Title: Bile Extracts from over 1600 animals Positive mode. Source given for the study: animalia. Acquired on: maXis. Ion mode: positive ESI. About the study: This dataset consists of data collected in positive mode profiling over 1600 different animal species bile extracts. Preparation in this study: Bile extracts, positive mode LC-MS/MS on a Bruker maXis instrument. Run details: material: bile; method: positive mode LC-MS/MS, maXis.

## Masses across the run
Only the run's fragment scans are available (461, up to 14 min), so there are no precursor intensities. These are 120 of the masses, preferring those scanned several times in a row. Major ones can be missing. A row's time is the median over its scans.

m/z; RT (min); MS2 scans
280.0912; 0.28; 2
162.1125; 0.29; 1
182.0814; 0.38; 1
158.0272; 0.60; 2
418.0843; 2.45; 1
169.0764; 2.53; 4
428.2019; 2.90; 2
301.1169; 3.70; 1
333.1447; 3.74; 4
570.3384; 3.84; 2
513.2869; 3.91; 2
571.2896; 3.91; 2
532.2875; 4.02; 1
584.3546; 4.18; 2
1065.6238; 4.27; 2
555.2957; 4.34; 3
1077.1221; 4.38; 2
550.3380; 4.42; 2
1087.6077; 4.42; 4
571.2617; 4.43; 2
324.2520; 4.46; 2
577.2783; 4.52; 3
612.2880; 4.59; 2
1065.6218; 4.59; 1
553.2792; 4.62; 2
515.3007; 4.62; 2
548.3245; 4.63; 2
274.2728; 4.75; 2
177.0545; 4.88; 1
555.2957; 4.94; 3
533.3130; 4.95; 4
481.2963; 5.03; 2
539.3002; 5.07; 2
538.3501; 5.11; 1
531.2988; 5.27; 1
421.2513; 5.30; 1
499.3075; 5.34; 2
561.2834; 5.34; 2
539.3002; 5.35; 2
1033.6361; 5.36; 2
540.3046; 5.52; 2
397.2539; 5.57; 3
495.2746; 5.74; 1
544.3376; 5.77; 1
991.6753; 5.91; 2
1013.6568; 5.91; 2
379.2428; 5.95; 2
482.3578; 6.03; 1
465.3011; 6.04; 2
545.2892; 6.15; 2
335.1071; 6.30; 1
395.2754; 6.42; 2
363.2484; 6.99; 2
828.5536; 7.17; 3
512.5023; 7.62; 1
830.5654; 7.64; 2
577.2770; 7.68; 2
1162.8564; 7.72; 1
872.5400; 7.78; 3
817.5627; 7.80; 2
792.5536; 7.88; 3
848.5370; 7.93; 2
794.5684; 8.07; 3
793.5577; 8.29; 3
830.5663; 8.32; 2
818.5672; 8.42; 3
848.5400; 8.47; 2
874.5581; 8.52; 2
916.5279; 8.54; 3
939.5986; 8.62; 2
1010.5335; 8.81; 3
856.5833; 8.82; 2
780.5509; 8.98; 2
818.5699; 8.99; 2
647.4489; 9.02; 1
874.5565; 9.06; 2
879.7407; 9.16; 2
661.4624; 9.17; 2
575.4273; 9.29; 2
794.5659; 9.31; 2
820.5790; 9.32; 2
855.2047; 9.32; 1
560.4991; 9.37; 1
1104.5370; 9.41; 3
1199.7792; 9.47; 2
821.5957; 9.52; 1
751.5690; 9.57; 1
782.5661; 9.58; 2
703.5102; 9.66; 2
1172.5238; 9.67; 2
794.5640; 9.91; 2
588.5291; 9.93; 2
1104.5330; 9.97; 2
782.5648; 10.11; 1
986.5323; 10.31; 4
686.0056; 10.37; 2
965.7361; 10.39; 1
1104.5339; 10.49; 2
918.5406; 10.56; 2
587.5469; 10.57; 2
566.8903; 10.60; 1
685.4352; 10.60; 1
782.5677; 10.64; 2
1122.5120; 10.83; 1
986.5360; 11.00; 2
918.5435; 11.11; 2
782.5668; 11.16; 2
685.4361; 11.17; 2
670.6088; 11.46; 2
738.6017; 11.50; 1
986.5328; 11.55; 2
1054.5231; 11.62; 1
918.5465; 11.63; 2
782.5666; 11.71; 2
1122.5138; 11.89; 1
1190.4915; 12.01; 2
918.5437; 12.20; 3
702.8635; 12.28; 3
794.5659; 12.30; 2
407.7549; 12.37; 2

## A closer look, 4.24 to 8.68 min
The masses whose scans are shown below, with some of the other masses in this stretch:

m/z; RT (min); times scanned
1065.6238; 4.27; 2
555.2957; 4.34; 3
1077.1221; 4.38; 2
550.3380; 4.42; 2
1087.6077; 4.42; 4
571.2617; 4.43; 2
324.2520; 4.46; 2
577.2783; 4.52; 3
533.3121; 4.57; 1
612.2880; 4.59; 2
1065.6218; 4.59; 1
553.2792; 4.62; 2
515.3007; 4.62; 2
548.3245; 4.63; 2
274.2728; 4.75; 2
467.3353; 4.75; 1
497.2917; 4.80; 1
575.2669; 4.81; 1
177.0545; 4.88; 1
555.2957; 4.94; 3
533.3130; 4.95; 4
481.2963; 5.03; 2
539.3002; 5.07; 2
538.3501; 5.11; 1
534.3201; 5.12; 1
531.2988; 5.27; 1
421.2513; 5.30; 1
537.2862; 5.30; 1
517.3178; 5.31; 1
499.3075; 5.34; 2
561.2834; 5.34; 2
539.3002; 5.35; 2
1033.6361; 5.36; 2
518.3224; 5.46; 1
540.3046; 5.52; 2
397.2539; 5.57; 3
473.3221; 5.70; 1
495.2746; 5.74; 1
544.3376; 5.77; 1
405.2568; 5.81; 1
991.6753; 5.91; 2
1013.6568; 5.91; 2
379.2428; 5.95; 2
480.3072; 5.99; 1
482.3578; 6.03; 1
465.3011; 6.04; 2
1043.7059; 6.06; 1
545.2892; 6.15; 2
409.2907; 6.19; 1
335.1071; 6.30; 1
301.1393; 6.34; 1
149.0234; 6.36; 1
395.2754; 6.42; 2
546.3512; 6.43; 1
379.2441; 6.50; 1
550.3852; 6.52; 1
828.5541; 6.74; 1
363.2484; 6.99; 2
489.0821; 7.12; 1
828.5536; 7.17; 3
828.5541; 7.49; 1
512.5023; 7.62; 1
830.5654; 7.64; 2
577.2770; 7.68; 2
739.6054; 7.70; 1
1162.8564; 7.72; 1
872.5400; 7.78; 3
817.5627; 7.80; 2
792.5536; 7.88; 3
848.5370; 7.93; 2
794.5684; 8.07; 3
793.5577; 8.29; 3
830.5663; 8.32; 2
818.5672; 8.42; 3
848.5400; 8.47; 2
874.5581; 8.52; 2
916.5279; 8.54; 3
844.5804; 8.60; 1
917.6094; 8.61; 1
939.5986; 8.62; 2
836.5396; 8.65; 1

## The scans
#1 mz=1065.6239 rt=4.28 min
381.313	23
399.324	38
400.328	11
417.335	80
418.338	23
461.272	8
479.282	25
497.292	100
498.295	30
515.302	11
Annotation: Ion formula C54H97O16S2+; adduct and structure open. (p = 1.00). Likely class: Steroids and steroid derivatives.
Chance of each structure for C27H48O8S [2M+H]+: 5b-Cyprinol sulfate, CC(CCCC(CO)COS(=O)(=O)O)C1CCC2C3C(O)CC4CC(O)CCC4(C)C3CC(O)C12C: 0.24; CC(CCCC(CO)COS(=O)(=O)O)C1CCC2C3C(O)CC4CC(O)CCC4(C)C3C(O)CC12C: 0.07; CC(CCCC(C)(O)COS(=O)(=O)O)C1CCC2C3C(O)CC4CC(O)CCC4(C)C3CC(O)C12C: 0.03; other: 0.66
Assigned peaks: 381.313 C27H41O+; 399.324 C27H43O2+; 417.335 C27H45O3+

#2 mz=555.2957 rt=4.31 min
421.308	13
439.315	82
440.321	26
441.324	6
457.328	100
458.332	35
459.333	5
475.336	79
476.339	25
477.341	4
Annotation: Ion formula C27H48NaO8S+; adduct and structure open. (p = 1.00).
Assigned peaks: 421.308 C24H46NaO2S+; 457.328 C27H46NaO4+; 475.336 C27H48NaO5+

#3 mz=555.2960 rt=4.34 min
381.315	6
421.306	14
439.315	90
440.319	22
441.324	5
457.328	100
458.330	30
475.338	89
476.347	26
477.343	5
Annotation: Ion formula C27H48NaO8S+; adduct and structure open. (p = 1.00).
Assigned peaks: 457.328 C27H46NaO4+; 475.338 C27H48NaO5+

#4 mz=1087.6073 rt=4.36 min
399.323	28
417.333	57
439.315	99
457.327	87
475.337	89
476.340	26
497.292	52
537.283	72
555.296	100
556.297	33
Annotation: Ion formula C54H96NaO16S2+; adduct and structure open. (p = 0.97). Likely class: Steroids and steroid derivatives.
Assigned peaks: 439.315 C27H44NaO3+

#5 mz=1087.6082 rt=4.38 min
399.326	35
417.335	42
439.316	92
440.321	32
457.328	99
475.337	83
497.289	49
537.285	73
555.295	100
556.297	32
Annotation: Ion formula C54H96NaO16S2+; adduct and structure open. (p = 0.97) Likely class: Steroids and steroid derivatives.

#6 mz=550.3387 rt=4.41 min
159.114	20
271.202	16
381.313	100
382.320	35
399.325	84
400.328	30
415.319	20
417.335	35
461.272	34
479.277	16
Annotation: Ion formula C27H52NO8S+; adduct and structure open.

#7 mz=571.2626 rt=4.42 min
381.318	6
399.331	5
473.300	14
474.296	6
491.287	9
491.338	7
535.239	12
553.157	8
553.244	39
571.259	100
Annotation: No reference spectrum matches. Formula: undetermined. Precursor loses 2 H2O to 535.239.

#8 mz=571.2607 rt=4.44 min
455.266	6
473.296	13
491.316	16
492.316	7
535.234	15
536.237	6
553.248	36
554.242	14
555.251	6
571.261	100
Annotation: Tentative composition C30H44KO8+. Another ion of the same compound would help confirm this.

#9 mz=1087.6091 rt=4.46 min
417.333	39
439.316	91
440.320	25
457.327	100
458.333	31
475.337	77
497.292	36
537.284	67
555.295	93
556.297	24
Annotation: Ion formula C54H96NaO16S2+; adduct and structure open. (p = 0.97) Likely class: Steroids and steroid derivatives.

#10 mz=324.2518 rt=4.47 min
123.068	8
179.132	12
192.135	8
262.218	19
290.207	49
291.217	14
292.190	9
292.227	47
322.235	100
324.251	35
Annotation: Tentative composition C19H34NO3+.

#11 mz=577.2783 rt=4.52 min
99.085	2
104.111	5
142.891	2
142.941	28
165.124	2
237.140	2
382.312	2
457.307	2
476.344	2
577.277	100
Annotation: Ion formula C29H46NaO8S+; adduct and structure open. Another ion of the same compound would help confirm this. (p = 0.91).
Assigned peaks: 142.941 C2NaO4S+; 165.124 C9H18NaO+; 577.277 C29H46NaO8S+ (precursor)

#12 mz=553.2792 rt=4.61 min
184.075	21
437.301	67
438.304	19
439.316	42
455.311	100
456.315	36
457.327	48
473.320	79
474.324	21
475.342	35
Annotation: Ion C27H46NaO8S+, likely [M+Na]+ of C27H46O8S; structure open.

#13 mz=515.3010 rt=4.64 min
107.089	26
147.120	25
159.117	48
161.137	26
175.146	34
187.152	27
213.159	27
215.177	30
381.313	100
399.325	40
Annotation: Ion formula C27H47O7S+; adduct and structure open. (p = 1.00). Likely class: Steroids and steroid derivatives.
Assigned peaks: 147.120 C8H19S+; 159.117 C12H15+; 161.137 C9H21S+; 175.146 C13H19+; 187.152 C11H23S+; 215.177 C16H23+; 399.325 C24H47O2S+

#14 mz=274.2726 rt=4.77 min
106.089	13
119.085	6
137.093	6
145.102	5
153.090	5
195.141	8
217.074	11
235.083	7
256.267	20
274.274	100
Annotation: Ion formula C16H36NO2+; adduct and structure open. A better scan would help confirm this.

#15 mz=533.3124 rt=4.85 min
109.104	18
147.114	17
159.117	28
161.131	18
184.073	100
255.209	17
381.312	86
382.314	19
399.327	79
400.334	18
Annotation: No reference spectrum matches. Formula: undetermined. By mass alone: 159.117 C12H15+.

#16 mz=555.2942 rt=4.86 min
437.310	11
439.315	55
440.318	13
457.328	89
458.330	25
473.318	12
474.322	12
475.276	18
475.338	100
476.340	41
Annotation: Ion C27H48NaO8S+, likely [M+Na]+ of C27H48O8S; structure open. (p = 0.92). Likely class: Steroids and steroid derivatives.
Assigned peaks: 457.328 C27H46NaO4+; 475.338 C27H48NaO5+

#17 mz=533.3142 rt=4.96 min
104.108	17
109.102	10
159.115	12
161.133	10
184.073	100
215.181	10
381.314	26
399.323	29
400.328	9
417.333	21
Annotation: Appears at about the same time as scan 16, and the two masses fit one molecule, C27H48O8S, as [M+Na]+ there and [M+H]+ here. From this scan alone: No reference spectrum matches. Formula: undetermined. By mass alone: 161.133 C12H17+, 109.102 C8H13+, 104.108 C5H14NO+.

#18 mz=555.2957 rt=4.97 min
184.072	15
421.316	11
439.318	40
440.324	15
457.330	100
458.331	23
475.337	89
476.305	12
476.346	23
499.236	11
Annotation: Ion C27H48NaO8S+, likely [M+Na]+ of C27H48O8S; structure open. (p = 0.91). Likely class: Steroids and steroid derivatives.
Assigned peaks: 439.318 C24H48NaO3S+; 457.330 C27H46NaO4+; 475.337 C27H48NaO5+; 499.236 C23H40NaO8S+

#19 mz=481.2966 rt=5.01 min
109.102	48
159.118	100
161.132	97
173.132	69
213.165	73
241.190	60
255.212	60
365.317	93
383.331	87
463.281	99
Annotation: Ion C27H45O5S+, likely [M+H-2H2O]+ of C27H48O7S; structure open. (p = 0.92). Likely class: Steroids and steroid derivatives.
Chance of each structure for C27H48O7S [M+H-2H2O]+: CC(CCCC(C)C1CCC2C3C(O)CC4CC(O)CCC4(C)C3CC(O)C12C)COS(=O)(=O)O (in silico): 0.10; other: 0.90
Assigned peaks: 109.102 C8H13+; 159.118 C12H15+; 161.132 C12H17+; 173.132 C13H17+; 213.165 C16H21+; 383.331 C27H43O+

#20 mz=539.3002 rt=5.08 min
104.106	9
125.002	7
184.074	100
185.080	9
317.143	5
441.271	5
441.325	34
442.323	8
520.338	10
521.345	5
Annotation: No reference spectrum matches. Formula: undetermined. Precursor loses H3PO4 to 441.325. By mass alone: 104.106 C5H14NO+.

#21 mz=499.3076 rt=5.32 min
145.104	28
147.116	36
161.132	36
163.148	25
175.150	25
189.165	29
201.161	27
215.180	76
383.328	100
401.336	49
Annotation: Ion formula C27H47O6S+; adduct and structure open.

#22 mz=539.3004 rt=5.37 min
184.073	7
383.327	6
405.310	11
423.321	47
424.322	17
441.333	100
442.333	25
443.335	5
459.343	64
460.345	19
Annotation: Ion C27H48NaO7S+, likely [M+Na]+ of C27H48O7S; structure open. (p = 0.96). Likely class: Steroids and steroid derivatives.
Chance of each structure for C27H48O7S [M+Na]+: CC(C)C(CCC(C)C1CC(O)C2C3CC(O)C4CC(O)CCC4(C)C3CCC12C)OS(=O)(=O)O: 0.07; CC(C)C(CCC(C)C1CCC2C3C(O)CC4CC(O)CCC4(C)C3CC(O)C12C)OS(=O)(=O)O (in silico): 0.03; other: 0.90
Assigned peaks: 383.327 C25H44NaO+; 441.333 C27H46NaO3+; 459.343 C27H48NaO4+

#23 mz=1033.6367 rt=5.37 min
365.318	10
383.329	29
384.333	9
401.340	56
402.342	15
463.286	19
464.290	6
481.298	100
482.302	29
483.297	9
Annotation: Tentative composition C54H97O14S2+. (p = 0.83).
Assigned peaks: 365.318 C27H41+; 383.329 C27H43O+; 401.340 C27H45O2+

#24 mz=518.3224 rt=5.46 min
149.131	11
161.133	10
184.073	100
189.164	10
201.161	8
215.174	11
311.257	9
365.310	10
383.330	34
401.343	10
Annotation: Lipid: LPC 18:3 (C26H48NO7P, [M+H]+).
Assigned peaks: 149.131 C11H17+; 161.133 C12H17+; 184.073 C5H15NO4P+; 189.164 C14H21+; 311.257 C19H35O3+

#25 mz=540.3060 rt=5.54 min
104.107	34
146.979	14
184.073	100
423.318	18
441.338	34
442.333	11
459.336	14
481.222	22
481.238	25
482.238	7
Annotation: Elutes with scan 24, and together they fit one molecule, C26H48NO7P, as [M+H]+ there and [M+Na]+ here. Without that clue: Tentative composition C28H47NO7P+. (p = 0.57).
Assigned peaks: 104.107 C5H14NO+; 184.073 C5H15NO4P+; 442.333 C28H44NO3+; 481.238 C25H38O7P+

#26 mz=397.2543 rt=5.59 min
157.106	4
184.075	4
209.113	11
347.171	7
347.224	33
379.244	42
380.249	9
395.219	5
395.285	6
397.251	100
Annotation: Tentative composition C20H38NaO6+. A better scan would help confirm this.

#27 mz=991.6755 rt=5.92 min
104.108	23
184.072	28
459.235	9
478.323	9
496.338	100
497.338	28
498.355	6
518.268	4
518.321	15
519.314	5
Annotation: Ion formula C48H101N2O14P2+; adduct and structure open. (p = 0.98). Likely class: Glycerophospholipids.
Assigned peaks: 104.108 C5H14NO+; 184.072 C5H15NO4P+

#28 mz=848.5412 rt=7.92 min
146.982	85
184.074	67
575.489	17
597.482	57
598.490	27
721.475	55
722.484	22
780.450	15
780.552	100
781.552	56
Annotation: Tentative composition C45H80NNaO10P+. Another ion of the same compound would help confirm this. (p = 0.85)

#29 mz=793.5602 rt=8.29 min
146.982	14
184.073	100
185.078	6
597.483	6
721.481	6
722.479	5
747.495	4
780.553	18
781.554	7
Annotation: A weak lead: PE 40:6, C45H78NO8P, [M+H]+. The selected precursor is its M+1 isotope peak. (p = 0.69)

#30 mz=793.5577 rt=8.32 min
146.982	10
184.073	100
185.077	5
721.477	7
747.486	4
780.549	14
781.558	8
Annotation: Likely the lipid PE 40:6 (C45H78NO8P, [M+H]+). The selected precursor is its M+1 isotope peak. (p = 0.77)

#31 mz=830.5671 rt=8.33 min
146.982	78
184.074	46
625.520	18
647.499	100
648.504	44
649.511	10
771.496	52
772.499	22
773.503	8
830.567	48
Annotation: Tentative composition C46H82NNaO8P+. (p = 0.78).
Assigned peaks: 771.496 C43H73NaO8P+; 830.567 C46H82NNaO8P+ (precursor)

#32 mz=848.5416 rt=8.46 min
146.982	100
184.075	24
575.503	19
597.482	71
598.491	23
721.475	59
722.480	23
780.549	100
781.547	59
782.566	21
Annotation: Tentative composition C45H80NNaO10P+. Another ion of the same compound would help confirm this. (p = 0.75)

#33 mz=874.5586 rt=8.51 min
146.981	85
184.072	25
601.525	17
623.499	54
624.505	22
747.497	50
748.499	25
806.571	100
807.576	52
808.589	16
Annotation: Tentative composition C47H82NNaO10P+. Another ion of the same compound would help confirm this. (p = 0.61)

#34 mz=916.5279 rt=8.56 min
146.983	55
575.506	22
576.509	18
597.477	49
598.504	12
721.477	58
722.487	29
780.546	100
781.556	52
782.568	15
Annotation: Tentative composition C45H84KNO13P+. Another ion of the same compound would help confirm this. (p = 0.69)

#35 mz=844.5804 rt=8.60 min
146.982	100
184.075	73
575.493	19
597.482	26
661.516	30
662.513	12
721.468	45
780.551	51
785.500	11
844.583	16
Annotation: Tentative composition C47H84NNaO8P+.
Assigned peaks: 184.075 C12H10NO+; 785.500 C44H75NaO8P+; 844.583 C47H84NNaO8P+ (precursor)

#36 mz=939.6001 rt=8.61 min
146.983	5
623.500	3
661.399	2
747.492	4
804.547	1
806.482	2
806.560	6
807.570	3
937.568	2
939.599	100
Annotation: A weak lead: PI 42:6, C51H87O13P, [M+H]+. A better scan would help confirm this. (p = 0.68).
Assigned peaks: 661.399 C37H57O10+; 939.599 C51H88O13P+ (precursor)

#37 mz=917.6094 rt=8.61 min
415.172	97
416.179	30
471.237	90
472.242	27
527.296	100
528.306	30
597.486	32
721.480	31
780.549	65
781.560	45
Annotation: [M+H]+ of C56H84O10; best candidate, uncertain: CC(C)(C)c1cc(CCC(=O)OCC(CO)(COC(=O)CCc2cc(C(C)(C)C)c(O)c(C(C)(C)C)c2)COC(=O)CCc2cc(C(C)(C)C)c(O)c(C(C)(C)C)c2)cc(C(C)(C)C)c1O. A better scan would help confirm this. (p = 0.68).
Chance of each structure for C56H84O10 [M+H]+: CC(C)(C)c1cc(CCC(=O)OCC(CO)(COC(=O)CCc2cc(C(C)(C)C)c(O)c(C(C)(C)C)c2)COC(=O)CCc2cc(C(C)(C)C)c(O)c(C(C)(C)C)c2)cc(C(C)(C)C)c1O: 0.68; other: 0.32
Assigned peaks: 471.237 C27H35O7+; 527.296 C31H43O7+; 597.486 C39H65O4+; 721.480 C41H69O10+

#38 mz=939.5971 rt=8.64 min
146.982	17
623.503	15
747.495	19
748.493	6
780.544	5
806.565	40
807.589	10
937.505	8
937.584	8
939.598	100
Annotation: Comes out with scan 37, and the two masses fit one molecule, C56H84O10, as [M+H]+ there and [M+Na]+ here. Without that clue: A weak lead: PI 42:6, C51H87O13P, [M+H]+. A better scan would help confirm this. (p = 0.68)

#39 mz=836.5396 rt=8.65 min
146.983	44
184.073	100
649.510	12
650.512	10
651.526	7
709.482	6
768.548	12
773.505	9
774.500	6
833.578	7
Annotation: Likely the lipid PC 38:7;O2 (C46H78NO10P, [M+H]+). (p = 0.74).
Assigned peaks: 184.073 C5H15NO4P+; 774.500 C44H73NO8P+

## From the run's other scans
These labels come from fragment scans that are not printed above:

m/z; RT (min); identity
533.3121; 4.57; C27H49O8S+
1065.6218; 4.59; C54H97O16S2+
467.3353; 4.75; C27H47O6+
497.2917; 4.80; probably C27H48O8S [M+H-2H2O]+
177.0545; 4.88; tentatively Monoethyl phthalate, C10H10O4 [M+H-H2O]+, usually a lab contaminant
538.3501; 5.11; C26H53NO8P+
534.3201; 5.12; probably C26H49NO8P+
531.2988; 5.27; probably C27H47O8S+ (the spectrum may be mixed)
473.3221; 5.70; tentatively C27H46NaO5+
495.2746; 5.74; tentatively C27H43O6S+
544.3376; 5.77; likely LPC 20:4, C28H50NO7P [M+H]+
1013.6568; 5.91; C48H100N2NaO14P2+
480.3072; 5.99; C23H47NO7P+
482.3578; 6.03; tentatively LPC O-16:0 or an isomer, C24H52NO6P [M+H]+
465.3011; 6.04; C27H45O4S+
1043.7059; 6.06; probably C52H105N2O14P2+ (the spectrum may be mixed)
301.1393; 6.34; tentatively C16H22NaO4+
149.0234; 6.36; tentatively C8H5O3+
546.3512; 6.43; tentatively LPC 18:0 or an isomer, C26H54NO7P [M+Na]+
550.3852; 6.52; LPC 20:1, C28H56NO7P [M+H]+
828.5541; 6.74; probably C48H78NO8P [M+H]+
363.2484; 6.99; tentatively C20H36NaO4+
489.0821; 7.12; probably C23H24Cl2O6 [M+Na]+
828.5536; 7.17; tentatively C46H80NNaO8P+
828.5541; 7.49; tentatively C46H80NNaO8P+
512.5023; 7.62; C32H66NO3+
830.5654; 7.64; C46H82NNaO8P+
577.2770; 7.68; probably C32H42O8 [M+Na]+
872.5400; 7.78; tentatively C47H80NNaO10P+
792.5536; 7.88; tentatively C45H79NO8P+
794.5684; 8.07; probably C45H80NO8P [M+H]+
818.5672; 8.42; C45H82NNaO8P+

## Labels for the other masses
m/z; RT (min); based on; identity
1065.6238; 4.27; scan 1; C54H97O16S2+
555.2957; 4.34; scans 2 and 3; C27H48NaO8S+
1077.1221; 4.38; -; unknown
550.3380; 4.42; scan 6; probably C27H52NO8S+
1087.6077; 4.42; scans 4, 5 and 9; C54H96NaO16S2+
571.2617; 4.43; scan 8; tentatively C30H44KO8+
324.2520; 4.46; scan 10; tentatively C19H34NO3+
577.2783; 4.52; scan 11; probably C29H46NaO8S+
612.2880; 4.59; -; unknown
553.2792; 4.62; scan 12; probably C27H46O8S [M+Na]+
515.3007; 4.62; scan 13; C27H47O7S+
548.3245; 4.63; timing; probably [M+NH4]+ of the molecule that gives 553.2792 (C27H46O8S)
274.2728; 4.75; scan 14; probably C16H36NO2+
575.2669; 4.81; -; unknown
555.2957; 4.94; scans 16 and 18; probably C27H48O8S [M+Na]+
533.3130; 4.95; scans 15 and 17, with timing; probably [M+H]+ of the molecule that gives 555.2957 (C27H48O8S)
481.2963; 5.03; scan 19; probably C27H48O7S [M+H-2H2O]+
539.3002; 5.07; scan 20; unknown
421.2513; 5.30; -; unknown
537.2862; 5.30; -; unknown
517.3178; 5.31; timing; probably [M+H]+ of the molecule that gives 539.3002 (C27H48O7S)
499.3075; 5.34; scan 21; probably C27H47O6S+
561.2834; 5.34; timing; probably [M+2Na-H]+ of the molecule that gives 539.3002 (C27H48O7S)
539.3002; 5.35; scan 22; probably C27H48O7S [M+Na]+
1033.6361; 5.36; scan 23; tentatively C54H97O14S2+
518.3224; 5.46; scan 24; LPC 18:3, C26H48NO7P [M+H]+
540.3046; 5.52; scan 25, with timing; tentatively C28H47NO7P+, though it may just be [M+Na]+ of the molecule that gives 518.3224 (LPC 18:3)
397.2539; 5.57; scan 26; tentatively C20H38NaO6+
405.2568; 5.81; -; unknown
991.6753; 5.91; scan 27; C48H101N2O14P2+
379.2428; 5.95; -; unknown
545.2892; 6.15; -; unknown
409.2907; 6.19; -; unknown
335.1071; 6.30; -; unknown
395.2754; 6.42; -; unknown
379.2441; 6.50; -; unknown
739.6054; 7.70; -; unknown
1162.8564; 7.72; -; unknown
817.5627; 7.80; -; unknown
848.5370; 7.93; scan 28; tentatively C45H80NNaO10P+
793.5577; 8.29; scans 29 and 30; perhaps an isotope peak of C45H79NO8P+
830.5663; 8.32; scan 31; tentatively C46H82NNaO8P+
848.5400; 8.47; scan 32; tentatively C45H80NNaO10P+
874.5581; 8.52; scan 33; tentatively C47H82NNaO10P+
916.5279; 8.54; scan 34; tentatively C45H84KNO13P+
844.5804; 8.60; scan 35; tentatively C47H84NNaO8P+
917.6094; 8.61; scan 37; tentatively CC(C)(C)c1cc(CCC(=O)OCC(CO)(COC(=O)CCc2cc(C(C)(C)C)c(O)c(C(C)(C)C)c2)COC(=O)CCc2cc(C(C)(C)C)c(O)c(C(C)(C)C)c2)cc(C(C)(C)C)c1O, C56H84O10 [M+H]+, usually a lab contaminant
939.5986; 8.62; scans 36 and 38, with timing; tentatively PI 42:6, C51H87O13P [M+H]+, though it may just be [M+Na]+ of the molecule that gives 917.6094 (C56H84O10), usually a lab contaminant
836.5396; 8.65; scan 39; likely PC 38:7;O2, C46H78NO10P [M+H]+

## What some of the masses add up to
- At 4.62 min, 2 masses probably come from one molecule, C27H46O8S: 553.2792 [M+Na]+ and 548.3245 [M+NH4]+.
- At 4.94 min, 2 masses probably come from one molecule, C27H48O8S: 555.2957 [M+Na]+ and 533.3130 [M+H]+.
- At 5.35 min, 3 masses probably come from one molecule, C27H48O7S: 539.3002 [M+Na]+, 517.3178 [M+H]+ and 561.2834 [M+2Na-H]+.